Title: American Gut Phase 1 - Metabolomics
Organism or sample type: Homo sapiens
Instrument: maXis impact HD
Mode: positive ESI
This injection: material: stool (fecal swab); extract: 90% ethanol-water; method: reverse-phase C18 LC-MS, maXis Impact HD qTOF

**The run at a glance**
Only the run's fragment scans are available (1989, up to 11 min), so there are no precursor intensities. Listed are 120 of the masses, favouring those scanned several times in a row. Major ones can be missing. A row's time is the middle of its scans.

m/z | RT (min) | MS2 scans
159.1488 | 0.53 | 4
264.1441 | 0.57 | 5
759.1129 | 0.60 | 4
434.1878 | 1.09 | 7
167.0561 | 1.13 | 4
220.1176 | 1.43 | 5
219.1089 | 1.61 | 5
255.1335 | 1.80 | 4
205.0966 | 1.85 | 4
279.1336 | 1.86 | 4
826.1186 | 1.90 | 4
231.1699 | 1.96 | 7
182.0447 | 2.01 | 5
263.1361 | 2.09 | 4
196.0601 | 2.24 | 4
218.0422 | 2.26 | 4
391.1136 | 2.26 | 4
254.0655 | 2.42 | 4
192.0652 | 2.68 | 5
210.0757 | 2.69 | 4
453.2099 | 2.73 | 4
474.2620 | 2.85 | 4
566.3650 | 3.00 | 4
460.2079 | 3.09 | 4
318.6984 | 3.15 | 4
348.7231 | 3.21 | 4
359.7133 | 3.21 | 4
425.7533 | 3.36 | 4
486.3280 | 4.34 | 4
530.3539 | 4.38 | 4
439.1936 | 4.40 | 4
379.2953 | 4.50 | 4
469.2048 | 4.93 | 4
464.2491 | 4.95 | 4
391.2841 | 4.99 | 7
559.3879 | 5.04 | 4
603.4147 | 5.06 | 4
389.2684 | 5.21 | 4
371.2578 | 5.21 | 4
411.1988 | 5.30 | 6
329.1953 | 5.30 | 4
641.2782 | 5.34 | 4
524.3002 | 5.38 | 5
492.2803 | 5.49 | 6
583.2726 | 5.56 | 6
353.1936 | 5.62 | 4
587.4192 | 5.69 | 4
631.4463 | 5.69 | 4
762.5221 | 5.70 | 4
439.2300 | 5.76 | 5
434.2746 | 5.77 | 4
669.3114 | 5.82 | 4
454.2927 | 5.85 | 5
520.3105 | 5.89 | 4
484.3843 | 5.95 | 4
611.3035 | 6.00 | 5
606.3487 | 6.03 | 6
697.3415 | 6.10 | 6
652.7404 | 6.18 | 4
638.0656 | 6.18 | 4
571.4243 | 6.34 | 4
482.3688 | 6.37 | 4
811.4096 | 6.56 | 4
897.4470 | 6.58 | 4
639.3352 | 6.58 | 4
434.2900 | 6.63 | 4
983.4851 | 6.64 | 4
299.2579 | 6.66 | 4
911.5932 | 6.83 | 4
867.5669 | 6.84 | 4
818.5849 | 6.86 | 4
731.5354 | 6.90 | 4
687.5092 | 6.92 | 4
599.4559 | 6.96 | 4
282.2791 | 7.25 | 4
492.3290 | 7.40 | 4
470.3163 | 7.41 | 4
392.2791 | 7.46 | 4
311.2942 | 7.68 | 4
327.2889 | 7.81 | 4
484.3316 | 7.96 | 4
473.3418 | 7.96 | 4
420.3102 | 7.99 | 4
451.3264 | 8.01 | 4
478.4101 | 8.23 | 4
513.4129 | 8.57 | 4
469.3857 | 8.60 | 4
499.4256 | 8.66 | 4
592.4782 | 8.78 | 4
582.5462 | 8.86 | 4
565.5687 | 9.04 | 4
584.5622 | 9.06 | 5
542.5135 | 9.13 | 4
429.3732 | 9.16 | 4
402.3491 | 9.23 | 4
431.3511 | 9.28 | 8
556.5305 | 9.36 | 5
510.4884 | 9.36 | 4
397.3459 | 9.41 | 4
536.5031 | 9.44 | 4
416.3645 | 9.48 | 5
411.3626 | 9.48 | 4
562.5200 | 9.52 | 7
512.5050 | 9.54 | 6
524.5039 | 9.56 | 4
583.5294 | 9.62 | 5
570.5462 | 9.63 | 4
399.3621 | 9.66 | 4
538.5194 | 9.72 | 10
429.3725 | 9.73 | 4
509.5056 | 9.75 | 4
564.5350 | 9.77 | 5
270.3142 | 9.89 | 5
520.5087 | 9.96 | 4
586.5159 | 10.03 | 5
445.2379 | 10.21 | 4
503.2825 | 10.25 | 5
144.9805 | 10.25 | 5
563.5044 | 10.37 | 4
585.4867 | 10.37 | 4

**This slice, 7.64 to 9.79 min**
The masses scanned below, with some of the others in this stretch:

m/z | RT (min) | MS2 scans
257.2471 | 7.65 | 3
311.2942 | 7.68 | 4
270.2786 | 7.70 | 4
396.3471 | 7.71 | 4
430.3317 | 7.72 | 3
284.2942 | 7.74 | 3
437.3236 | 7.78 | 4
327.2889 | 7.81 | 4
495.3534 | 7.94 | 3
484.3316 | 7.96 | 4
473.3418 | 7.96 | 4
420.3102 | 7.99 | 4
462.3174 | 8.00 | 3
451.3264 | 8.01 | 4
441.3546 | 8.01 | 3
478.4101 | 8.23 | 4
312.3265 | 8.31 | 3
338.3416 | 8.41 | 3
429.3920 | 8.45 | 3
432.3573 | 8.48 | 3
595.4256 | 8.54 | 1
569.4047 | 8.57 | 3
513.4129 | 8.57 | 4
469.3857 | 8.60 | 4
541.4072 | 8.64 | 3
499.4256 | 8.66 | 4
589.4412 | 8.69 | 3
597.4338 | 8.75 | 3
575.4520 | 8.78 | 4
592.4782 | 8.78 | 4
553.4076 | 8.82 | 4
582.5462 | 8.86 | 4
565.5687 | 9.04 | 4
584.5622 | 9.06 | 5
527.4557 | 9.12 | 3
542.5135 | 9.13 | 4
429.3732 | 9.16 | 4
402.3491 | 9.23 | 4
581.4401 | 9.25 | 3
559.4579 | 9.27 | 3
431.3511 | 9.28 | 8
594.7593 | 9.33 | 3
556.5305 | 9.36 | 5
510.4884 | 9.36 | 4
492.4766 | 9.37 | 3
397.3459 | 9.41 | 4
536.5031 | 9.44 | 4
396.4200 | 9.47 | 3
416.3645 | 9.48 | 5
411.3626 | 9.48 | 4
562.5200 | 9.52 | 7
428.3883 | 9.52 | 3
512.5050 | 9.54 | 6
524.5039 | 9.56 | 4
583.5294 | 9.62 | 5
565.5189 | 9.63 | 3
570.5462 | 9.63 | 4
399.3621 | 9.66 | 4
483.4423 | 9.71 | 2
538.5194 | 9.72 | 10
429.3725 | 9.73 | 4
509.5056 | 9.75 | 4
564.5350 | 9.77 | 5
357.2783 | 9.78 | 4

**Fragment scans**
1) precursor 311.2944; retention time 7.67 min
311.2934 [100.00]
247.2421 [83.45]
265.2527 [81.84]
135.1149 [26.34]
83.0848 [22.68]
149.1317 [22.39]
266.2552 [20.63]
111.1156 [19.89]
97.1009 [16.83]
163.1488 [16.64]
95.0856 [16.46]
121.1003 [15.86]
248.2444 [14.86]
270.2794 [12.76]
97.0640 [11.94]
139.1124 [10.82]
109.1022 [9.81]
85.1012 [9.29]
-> Likely formula C20H38O2 ([M+H]+, ion C20H39O2+). (p = 0.97). Likely class: Fatty Acyls.
Peak formulas, by exact mass:
- 83.0848 = C6H11+
- 85.1012 = C6H13+
- 95.0856 = C7H11+
- 97.0640 = C6H9O+
- 97.1009 = C7H13+
- 111.1156 = C8H15+
- 121.1003 = C9H13+
- 149.1317 = C11H17+
- 247.2421 = C18H31+
- 265.2527 = C18H33O+ (C2H6O lost)
- 311.2934 = precursor

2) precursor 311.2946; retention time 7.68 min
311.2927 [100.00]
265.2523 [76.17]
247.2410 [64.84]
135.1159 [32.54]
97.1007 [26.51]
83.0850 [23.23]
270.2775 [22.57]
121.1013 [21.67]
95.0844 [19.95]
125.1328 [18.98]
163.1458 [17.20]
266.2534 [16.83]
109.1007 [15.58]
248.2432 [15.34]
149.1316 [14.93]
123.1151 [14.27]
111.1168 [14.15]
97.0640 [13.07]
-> Likely formula C20H38O2 ([M+H]+, ion C20H39O2+). (p = 0.96).
Peak formulas, by exact mass:
- 83.0850 = C6H11+
- 95.0844 = C7H11+
- 97.0640 = C6H9O+
- 97.1007 = C7H13+
- 109.1007 = C8H13+
- 111.1168 = C8H15+
- 121.1013 = C9H13+
- 125.1328 = C9H17+
- 135.1159 = C10H15+
- 149.1316 = C11H17+
- 247.2410 = C18H31+
- 265.2523 = C18H33O+ (C2H6O lost)
- 311.2927 = precursor

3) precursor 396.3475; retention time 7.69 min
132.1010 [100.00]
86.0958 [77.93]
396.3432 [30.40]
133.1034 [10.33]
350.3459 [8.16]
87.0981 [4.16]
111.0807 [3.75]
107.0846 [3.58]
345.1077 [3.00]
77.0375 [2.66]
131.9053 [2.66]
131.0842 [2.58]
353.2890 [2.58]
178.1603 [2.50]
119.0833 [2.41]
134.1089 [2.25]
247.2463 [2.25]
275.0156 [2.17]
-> Level 3: C24H45NO3 | [M+H]+ | FA 18:1 amide of leucine or isomer. Class: N-acyl amide.
Peak formulas, by exact mass:
- 86.0958 = C5H12N+
- 107.0846 = C8H11+
- 111.0807 = C7H11O+
- 132.1010 = C6H14NO2+
- 396.3432 = precursor

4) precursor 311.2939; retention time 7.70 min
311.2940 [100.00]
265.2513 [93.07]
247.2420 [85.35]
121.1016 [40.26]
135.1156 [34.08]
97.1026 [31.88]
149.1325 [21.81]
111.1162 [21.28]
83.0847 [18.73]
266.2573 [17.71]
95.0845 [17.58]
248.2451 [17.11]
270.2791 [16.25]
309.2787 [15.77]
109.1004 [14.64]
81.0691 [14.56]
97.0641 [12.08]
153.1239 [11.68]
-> Likely formula C20H38O2 ([M+H]+, ion C20H39O2+). (p = 0.96). Likely class: Fatty Acyls.
Peak formulas, by exact mass:
- 81.0691 = C6H9+
- 83.0847 = C6H11+
- 95.0845 = C7H11+
- 97.0641 = C6H9O+
- 109.1004 = C8H13+
- 111.1162 = C8H15+
- 121.1016 = C9H13+
- 135.1156 = C10H15+
- 149.1325 = C11H17+
- 247.2420 = C18H31+
- 265.2513 = C18H33O+ (C2H6O lost)
- 311.2940 = precursor

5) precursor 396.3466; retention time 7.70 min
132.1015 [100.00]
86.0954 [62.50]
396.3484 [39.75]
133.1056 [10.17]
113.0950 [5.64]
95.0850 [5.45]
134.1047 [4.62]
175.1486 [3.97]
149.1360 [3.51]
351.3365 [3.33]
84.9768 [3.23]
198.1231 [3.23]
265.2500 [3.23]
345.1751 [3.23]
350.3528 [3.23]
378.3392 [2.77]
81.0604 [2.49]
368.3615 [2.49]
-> [M+H]+ of C24H45NO3. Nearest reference: FA 18:1 amide of leucine; the fit is partial. The chain is known only by its carbons and double bonds.
Peak formulas, by exact mass:
- 86.0954 = C5H12N+
- 95.0850 = C7H11+
- 132.1015 = C6H14NO2+
- 265.2500 = C18H33O+
- 396.3484 = precursor

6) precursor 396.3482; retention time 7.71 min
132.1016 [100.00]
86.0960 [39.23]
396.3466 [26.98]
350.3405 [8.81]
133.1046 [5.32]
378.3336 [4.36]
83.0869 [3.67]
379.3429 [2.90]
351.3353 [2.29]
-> Lipid FA 18:1 amide of leucine (C24H45NO3, [M+H]+), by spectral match. (N-acyl amide).
Peak formulas, by exact mass:
- 86.0960 = C5H12N+
- 132.1016 = C6H14NO2+
- 350.3405 = C23H44NO+ (CH2O2 lost)
- 396.3466 = precursor

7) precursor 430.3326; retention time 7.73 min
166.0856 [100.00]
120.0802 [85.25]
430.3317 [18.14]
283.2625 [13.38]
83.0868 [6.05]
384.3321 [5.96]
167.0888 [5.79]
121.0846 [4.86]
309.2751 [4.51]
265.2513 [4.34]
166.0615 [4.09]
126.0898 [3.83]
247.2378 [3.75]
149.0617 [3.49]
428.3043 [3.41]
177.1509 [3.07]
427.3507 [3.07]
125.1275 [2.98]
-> Level 3: C27H43NO3 | [M+H]+ | FA 18:1 amide of phenylalanine or isomer. Class: N-acyl amide.
Peak formulas, by exact mass:
- 120.0802 = C8H10N+
- 166.0856 = C9H12NO2+
- 265.2513 = C18H33O+
- 430.3317 = precursor

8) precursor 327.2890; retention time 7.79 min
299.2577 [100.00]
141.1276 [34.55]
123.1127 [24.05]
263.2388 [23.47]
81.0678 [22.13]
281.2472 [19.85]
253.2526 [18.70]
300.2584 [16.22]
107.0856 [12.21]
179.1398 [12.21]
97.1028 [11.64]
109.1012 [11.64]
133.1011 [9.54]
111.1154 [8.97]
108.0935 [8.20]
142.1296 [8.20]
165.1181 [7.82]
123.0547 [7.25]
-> Likely formula C20H38O3 ([M+H]+, ion C20H39O3+). (p = 0.94).
Ranked candidates for C20H38O3 [M+H]+:
- ethyl 10-oxooctadecanoate, CCCCCCCCC(=O)CCCCCCCCC(=O)OCC: 0.25
- something else: 0.75
Peak formulas, by exact mass:
- 107.0856 = C8H11+
- 109.1012 = C8H13+
- 111.1154 = C8H15+
- 133.1011 = C10H13+
- 141.1276 = C9H17O+
- 253.2526 = C17H33O+ (C3H6O2 lost)
- 281.2472 = C18H33O2+ (C2H6O lost)
- 299.2577 = C18H35O3+ (C2H4 lost)

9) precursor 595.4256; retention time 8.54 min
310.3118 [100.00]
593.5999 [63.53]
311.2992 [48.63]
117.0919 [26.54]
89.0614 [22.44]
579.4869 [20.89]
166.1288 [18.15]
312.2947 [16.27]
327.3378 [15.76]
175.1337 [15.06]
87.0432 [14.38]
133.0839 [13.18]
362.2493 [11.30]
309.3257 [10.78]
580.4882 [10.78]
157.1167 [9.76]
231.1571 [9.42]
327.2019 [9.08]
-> Small ions: 87.0432 C4H7O2+. No confident formula. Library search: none.

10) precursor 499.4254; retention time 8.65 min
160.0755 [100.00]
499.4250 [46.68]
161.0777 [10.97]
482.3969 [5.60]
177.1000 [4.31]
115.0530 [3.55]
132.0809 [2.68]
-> [M+H]+ of N-behenoyl-5-hydroxytryptamide (C32H54N2O2); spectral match. CCCCCCCCCCCCCCCCCCCCCC(=O)NCCc1c[nH]c2ccc(O)cc12 Branching and double-bond position are not determined by this spectrum. (Organoheterocyclic compounds > Indoles and derivatives).
Peak formulas, by exact mass:
- 115.0530 = C9H7+
- 132.0809 = C9H10N+
- 160.0755 = C10H10NO+
- 482.3969 = C32H52NO2+ (NH3 lost)
- 499.4250 = precursor

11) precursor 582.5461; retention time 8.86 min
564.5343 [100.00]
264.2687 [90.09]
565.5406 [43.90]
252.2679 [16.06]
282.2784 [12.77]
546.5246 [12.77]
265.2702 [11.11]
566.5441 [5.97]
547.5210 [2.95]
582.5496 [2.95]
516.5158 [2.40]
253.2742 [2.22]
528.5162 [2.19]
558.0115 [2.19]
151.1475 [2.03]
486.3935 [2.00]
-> Likely formula C36H71NO4 ([M+H]+, ion C36H72NO4+). (p = 0.99). Likely class: Sphingolipids.
Peak formulas, by exact mass:
- 252.2679 = C17H34N+
- 264.2687 = C18H34N+
- 282.2784 = C18H36NO+
- 546.5246 = C36H68NO2+ (2 H2O lost)
- 564.5343 = C36H70NO3+ (H2O lost)
- 582.5496 = precursor

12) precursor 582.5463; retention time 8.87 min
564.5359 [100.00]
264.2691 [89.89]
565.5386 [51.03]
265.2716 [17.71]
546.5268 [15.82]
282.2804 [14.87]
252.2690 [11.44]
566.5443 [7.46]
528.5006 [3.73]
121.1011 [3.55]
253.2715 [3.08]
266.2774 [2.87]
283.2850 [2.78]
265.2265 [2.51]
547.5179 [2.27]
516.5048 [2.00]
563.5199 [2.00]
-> Likely formula C36H71NO4 ([M+H]+, ion C36H72NO4+). (p = 0.99). Likely class: Sphingolipids.
Peak formulas, by exact mass:
- 252.2690 = C17H34N+
- 264.2691 = C18H34N+
- 564.5359 = C36H70NO3+ (H2O lost)

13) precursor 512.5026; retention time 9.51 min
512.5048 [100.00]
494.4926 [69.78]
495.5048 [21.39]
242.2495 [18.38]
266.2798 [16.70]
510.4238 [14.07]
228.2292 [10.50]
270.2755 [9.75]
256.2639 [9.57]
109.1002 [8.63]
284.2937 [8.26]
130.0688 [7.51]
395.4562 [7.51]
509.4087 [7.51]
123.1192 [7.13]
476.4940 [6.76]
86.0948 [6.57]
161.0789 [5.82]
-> Likely formula C32H65NO3 ([M+H]+, ion C32H66NO3+).

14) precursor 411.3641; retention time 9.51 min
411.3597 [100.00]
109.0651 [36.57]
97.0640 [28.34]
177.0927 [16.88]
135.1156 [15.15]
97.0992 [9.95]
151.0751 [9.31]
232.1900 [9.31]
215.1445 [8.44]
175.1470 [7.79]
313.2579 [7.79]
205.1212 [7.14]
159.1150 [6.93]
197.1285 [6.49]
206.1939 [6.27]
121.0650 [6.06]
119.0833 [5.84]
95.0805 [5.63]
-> Ion formula probably C29H47O+. This scan alone may not settle the call.

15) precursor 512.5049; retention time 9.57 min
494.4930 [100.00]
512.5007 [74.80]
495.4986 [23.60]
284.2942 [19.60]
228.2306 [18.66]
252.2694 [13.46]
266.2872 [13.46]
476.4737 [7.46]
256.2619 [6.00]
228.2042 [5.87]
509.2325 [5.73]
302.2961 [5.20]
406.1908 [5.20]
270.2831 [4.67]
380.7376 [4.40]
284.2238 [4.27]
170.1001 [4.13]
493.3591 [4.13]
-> Likely formula C32H65NO3 ([M+H]+, ion C32H66NO3+). This scan alone may not settle the call. (p = 0.77).
Peak formulas, by exact mass:
- 228.2306 = C14H30NO+
- 256.2619 = C16H34NO+
- 284.2942 = C18H38NO+
- 494.4930 = C32H64NO2+ (H2O lost)
- 512.5007 = precursor

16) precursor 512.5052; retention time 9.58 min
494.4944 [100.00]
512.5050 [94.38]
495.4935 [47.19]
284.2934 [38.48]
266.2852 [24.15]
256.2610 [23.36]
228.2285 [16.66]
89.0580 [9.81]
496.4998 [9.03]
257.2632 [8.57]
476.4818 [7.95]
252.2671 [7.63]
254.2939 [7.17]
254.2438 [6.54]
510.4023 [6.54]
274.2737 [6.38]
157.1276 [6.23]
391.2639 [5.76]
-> Likely formula C32H65NO3 ([M+H]+, ion C32H66NO3+). This scan alone may not settle the call. (p = 0.84).
Peak formulas, by exact mass:
- 252.2671 = C17H34N+
- 256.2610 = C16H34NO+
- 274.2737 = C16H36NO2+
- 284.2934 = C18H38NO+
- 476.4818 = C32H62NO+ (2 H2O lost)
- 494.4944 = C32H64NO2+ (H2O lost)
- 512.5050 = precursor

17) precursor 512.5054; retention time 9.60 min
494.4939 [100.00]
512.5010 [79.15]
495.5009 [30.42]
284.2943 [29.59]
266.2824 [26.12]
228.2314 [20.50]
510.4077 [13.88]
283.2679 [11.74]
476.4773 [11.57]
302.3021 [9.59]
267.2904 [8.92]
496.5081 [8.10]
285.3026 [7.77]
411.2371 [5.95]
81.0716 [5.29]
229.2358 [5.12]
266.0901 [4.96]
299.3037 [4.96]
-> A weak lead: Cer 32:0;O2, C32H65NO3, [M+H]+. (p = 0.61).
Peak formulas, by exact mass:
- 228.2314 = C14H30NO+
- 266.2824 = C18H36N+
- 284.2943 = C18H38NO+
- 494.4939 = C32H64NO2+ (H2O lost)
- 512.5010 = precursor

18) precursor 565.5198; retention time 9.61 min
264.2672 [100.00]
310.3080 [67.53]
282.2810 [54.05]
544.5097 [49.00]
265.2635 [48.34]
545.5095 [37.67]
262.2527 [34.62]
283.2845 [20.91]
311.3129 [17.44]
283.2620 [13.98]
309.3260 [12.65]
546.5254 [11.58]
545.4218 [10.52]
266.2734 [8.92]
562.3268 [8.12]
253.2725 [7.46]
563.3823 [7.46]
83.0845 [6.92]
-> Ion formula C36H69O4+; adduct and structure open. This scan alone may not settle the call. Much of the strong signal is not assigned to this ion.

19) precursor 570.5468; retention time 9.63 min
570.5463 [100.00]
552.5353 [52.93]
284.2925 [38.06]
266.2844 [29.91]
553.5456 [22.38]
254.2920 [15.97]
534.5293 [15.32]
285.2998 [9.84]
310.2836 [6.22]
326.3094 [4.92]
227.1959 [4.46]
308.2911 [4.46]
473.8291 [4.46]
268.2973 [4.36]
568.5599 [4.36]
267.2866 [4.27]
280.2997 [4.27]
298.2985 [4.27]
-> Probably Cer 35:0;O3, C35H71NO4, as [M+H]+. (p = 0.75).
Peak formulas, by exact mass:
- 266.2844 = C18H36N+
- 268.2973 = C18H38N+
- 280.2997 = C19H38N+
- 284.2925 = C18H38NO+
- 552.5353 = C35H70NO3+ (H2O lost)
- 570.5463 = precursor

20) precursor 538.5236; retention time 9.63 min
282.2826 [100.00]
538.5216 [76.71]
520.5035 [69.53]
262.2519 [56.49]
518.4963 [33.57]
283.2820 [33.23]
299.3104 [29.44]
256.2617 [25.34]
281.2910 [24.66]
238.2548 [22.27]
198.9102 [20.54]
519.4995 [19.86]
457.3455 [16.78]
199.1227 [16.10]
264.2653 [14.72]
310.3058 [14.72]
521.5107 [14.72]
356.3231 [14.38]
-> No confident formula. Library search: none.

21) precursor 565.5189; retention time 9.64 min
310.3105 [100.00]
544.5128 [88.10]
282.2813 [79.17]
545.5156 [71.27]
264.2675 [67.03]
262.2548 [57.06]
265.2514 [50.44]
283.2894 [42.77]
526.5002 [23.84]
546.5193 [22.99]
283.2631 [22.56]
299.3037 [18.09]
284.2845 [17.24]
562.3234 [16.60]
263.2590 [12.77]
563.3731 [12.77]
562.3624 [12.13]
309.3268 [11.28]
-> Ion formula probably C36H69O4+. Much of the strong signal is not assigned to this ion.

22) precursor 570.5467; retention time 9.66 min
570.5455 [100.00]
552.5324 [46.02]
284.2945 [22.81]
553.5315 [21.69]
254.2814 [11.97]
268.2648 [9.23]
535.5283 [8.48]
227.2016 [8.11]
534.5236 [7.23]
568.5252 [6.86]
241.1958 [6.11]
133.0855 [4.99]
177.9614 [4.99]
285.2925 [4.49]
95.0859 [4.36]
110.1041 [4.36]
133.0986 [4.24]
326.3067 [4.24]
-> Likely formula C35H71NO4 ([M+H]+, ion C35H72NO4+). (p = 0.86). Likely class: Sphingolipids.
Peak formulas, by exact mass:
- 95.0859 = C7H11+
- 284.2945 = C18H38NO+
- 534.5236 = C35H68NO2+ (2 H2O lost)
- 552.5324 = C35H70NO3+ (H2O lost)
- 570.5455 = precursor

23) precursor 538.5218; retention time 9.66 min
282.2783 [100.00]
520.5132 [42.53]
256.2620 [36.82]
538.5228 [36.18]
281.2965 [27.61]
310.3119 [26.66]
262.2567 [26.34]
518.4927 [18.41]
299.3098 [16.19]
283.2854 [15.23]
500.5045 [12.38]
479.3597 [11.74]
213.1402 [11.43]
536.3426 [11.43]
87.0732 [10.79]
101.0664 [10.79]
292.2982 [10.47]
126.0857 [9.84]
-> Ion formula probably C34H68NO3+.

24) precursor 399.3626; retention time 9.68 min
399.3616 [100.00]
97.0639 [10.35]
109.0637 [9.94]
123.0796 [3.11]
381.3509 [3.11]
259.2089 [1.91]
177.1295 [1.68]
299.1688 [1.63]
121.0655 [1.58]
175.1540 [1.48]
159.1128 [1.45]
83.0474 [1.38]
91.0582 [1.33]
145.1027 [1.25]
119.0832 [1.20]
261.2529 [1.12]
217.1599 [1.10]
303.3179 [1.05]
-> Likely formula C28H46O ([M+H]+, ion C28H47O+). (p = 0.79). Likely class: Steroids and steroid derivatives.
Ranked candidates for C28H46O [M+H]+:
- CCC(C)CCCC(C)C1CCC2C3CCC4=CC(=O)CCC4(C)C3CCC12C: 0.21
- campest-4-en-3-one, CC(C)C(C)CCC(C)C1CCC2C3CCC4=CC(=O)CCC4(C)C3CCC12C: 0.13
- CC(C)CCCC(C)C1CCC2C3C(C)CC4=CC(=O)CCC4(C)C3CCC12C: 0.06
- CCC(CCCC(C)C)C1CCC2C3CCC4=CC(=O)CCC4(C)C3CCC12C: 0.05
- something else: 0.55
Peak formulas, by exact mass:
- 97.0639 = C6H9O+
- 109.0637 = C7H9O+
- 123.0796 = C8H11O+
- 381.3509 = C28H45+ (H2O lost)
- 399.3616 = precursor

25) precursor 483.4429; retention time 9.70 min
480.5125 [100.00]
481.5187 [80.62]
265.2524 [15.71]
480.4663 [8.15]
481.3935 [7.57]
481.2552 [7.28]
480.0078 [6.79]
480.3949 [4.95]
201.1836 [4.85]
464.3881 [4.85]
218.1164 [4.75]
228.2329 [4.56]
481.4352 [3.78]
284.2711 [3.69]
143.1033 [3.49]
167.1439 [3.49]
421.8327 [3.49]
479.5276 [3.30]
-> Ion formula probably C30H59O4+. This scan alone may not settle the call. Much of the strong signal is not assigned to this ion.

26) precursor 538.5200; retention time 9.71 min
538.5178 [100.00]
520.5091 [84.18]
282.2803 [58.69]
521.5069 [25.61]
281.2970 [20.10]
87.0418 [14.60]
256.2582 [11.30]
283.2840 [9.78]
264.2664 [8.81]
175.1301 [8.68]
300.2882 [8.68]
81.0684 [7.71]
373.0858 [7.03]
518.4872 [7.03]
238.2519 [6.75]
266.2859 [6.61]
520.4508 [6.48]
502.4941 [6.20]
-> Likely formula C34H67NO3 ([M+H]+, ion C34H68NO3+).

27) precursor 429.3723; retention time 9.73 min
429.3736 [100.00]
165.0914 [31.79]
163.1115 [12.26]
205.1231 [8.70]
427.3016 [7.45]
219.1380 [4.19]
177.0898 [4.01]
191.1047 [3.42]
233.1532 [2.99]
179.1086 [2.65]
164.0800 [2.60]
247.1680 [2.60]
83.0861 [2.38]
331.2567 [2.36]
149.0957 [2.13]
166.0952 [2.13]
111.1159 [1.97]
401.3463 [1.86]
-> Likely formula C29H48O2 ([M+H]+, ion C29H49O2+). (p = 0.85). Likely class: Prenol lipids.
Ranked candidates for C29H48O2 [M+H]+:
- Cc1c(C)c2c(c(C)c1O)CCC(C)(C=CCC(C)CCCC(C)CCCC(C)C)O2: 0.25
- Cc1c(C)c2c(c(C)c1O)CCC(C)(CCCC(C)CCCC(C)CCC1CC1C)O2: 0.04
- C=C(C)C(CCC(C)CCCC(C)C)CCC1(C)CCc2c(C)c(O)c(C)c(C)c2O1: 0.03
- something else: 0.68
Peak formulas, by exact mass:
- 83.0861 = C6H11+
- 111.1159 = C8H15+
- 149.0957 = C10H13O+
- 163.1115 = C11H15O+
- 165.0914 = C10H13O2+
- 177.0898 = C11H13O2+
- 219.1380 = C14H19O2+
- 233.1532 = C15H21O2+
- 247.1680 = C16H23O2+
- 429.3736 = precursor

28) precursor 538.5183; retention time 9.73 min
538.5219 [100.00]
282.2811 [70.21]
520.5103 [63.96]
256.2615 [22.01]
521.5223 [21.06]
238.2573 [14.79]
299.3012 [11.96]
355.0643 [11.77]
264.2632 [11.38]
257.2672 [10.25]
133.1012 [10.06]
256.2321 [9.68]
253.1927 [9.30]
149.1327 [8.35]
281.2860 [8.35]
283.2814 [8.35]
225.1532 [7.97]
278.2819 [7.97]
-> Small ions: 149.1327 C11H17+, 133.1012 C10H13+. No confident formula. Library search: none.

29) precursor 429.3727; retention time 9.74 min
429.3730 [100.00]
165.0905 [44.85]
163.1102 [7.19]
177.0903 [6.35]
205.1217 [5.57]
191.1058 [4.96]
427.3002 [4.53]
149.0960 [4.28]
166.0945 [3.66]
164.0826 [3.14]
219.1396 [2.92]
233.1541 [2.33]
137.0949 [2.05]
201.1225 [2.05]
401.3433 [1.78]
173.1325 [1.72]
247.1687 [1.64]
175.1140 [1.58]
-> Likely formula C29H48O2 ([M+H]+, ion C29H49O2+). (p = 0.73). Likely class: Prenol lipids.
Peak formulas, by exact mass:
- 137.0949 = C9H13O+
- 149.0960 = C10H13O+
- 163.1102 = C11H15O+
- 165.0905 = C10H13O2+
- 177.0903 = C11H13O2+
- 191.1058 = C12H15O2+
- 205.1217 = C13H17O2+
- 233.1541 = C15H21O2+
- 429.3730 = precursor

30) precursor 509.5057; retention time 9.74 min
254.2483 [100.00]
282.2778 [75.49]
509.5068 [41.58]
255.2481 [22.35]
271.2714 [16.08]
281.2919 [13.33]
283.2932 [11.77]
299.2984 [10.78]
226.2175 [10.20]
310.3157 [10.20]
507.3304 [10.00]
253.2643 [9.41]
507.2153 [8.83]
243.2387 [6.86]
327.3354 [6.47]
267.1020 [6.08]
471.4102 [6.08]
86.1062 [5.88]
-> Ion formula probably C32H65N2O2+. This scan alone may not settle the call. (p = 0.73).
Ranked candidates for C32H64N2O2 [M+H]+:
- N-[2-(tetradecanoylamino)ethyl]hexadecanamide, CCCCCCCCCCCCCCCC(=O)NCCNC(=O)CCCCCCCCCCCCC: 0.09
- N-[4-(tetradecanoylamino)butyl]tetradecanamide, CCCCCCCCCCCCCC(=O)NCCCCNC(=O)CCCCCCCCCCCCC: 0.03
- something else: 0.88
Peak formulas, by exact mass:
- 253.2643 = C16H33N2+
- 254.2483 = C16H32NO+
- 282.2778 = C18H36NO+
- 327.3354 = C20H43N2O+
- 509.5068 = precursor

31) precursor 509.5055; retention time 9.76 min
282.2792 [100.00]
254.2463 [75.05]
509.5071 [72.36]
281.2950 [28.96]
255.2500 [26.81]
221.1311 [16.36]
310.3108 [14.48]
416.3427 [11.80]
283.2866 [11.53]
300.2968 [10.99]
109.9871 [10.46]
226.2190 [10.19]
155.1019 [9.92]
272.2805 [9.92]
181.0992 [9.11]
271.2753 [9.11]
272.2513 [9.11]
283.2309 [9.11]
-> Formula candidates: C32H65N2O2+ 0.77. If right, neutral C32H64N2O2, [M+H]+. Assuming C32H65N2O2+: fragment formulas: 310.3108 C20H40NO+, 282.2792 C18H36NO+, 281.2950 C18H37N2+, 254.2463 C16H32NO+. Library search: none.

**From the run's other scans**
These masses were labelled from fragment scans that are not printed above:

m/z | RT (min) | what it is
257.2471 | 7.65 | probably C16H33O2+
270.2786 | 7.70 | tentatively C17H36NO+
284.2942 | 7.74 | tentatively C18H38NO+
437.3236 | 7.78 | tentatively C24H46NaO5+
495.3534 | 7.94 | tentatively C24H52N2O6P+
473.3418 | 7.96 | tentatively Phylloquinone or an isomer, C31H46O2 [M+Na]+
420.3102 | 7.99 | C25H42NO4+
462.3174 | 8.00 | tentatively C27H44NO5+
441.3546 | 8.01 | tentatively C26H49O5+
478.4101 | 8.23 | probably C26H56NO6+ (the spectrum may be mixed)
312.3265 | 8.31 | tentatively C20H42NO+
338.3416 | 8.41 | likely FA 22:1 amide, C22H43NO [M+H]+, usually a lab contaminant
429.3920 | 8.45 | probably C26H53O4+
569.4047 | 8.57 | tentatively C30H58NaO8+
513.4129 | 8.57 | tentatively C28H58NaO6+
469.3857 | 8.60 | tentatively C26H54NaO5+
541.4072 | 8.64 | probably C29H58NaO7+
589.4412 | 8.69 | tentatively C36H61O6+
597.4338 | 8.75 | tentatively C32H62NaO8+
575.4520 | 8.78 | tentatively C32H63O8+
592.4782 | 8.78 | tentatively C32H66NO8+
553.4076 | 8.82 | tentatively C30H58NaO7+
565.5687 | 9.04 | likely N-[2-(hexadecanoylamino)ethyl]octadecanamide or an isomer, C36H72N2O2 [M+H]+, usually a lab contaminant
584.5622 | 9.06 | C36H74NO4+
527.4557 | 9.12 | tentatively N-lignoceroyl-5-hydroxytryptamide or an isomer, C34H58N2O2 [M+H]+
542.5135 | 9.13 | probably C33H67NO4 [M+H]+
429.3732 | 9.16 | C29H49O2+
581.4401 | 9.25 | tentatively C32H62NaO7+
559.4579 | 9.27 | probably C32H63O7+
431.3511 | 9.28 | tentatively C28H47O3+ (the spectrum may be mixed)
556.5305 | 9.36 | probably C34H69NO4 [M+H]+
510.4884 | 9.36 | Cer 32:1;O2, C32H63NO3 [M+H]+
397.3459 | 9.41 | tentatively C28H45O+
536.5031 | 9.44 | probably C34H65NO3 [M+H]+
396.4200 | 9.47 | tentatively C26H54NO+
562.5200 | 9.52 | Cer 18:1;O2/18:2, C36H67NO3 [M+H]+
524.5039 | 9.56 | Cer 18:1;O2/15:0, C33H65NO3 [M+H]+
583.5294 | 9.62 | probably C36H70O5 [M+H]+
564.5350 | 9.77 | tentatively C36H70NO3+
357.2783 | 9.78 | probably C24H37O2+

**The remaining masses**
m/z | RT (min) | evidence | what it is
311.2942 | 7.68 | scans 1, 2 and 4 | probably C20H38O2 [M+H]+
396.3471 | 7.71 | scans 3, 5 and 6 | putatively FA 18:1 amide of leucine, C24H45NO3 [M+H]+
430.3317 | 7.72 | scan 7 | tentatively FA 18:1 amide of phenylalanine or an isomer, C27H43NO3 [M+H]+
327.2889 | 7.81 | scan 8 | probably C20H38O3 [M+H]+
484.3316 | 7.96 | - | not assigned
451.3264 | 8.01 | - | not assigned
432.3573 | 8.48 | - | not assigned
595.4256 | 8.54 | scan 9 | not assigned
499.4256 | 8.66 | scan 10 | putatively N-behenoyl-5-hydroxytryptamide or an isomer, C32H54N2O2 [M+H]+
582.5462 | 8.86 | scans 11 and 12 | probably C36H71NO4 [M+H]+
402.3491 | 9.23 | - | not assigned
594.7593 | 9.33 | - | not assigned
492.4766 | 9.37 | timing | probably [M+H-H2O]+ of the molecule that gives 510.4884 (Cer 32:1;O2)
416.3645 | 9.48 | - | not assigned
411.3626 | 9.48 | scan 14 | tentatively C29H47O+
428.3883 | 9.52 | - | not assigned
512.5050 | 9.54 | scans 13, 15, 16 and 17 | tentatively Cer 32:0;O2, C32H65NO3 [M+H]+
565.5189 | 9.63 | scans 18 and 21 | probably C36H69O4+ (the spectrum may be mixed)
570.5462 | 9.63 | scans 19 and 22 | likely Cer 35:0;O3, C35H71NO4 [M+H]+
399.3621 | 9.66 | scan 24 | probably C28H46O [M+H]+
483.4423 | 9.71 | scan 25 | tentatively C30H59O4+ (the spectrum may be mixed)
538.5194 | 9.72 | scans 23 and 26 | probably C34H67NO3 [M+H]+
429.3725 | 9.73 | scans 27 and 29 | probably C29H48O2 [M+H]+
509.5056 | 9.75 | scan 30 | tentatively C32H65N2O2+

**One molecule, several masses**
- At 9.36 min, 2 masses probably come from one molecule, Cer 32:1;O2 (C32H63NO3): 510.4884 [M+H]+ and 492.4766 [M+H-H2O]+.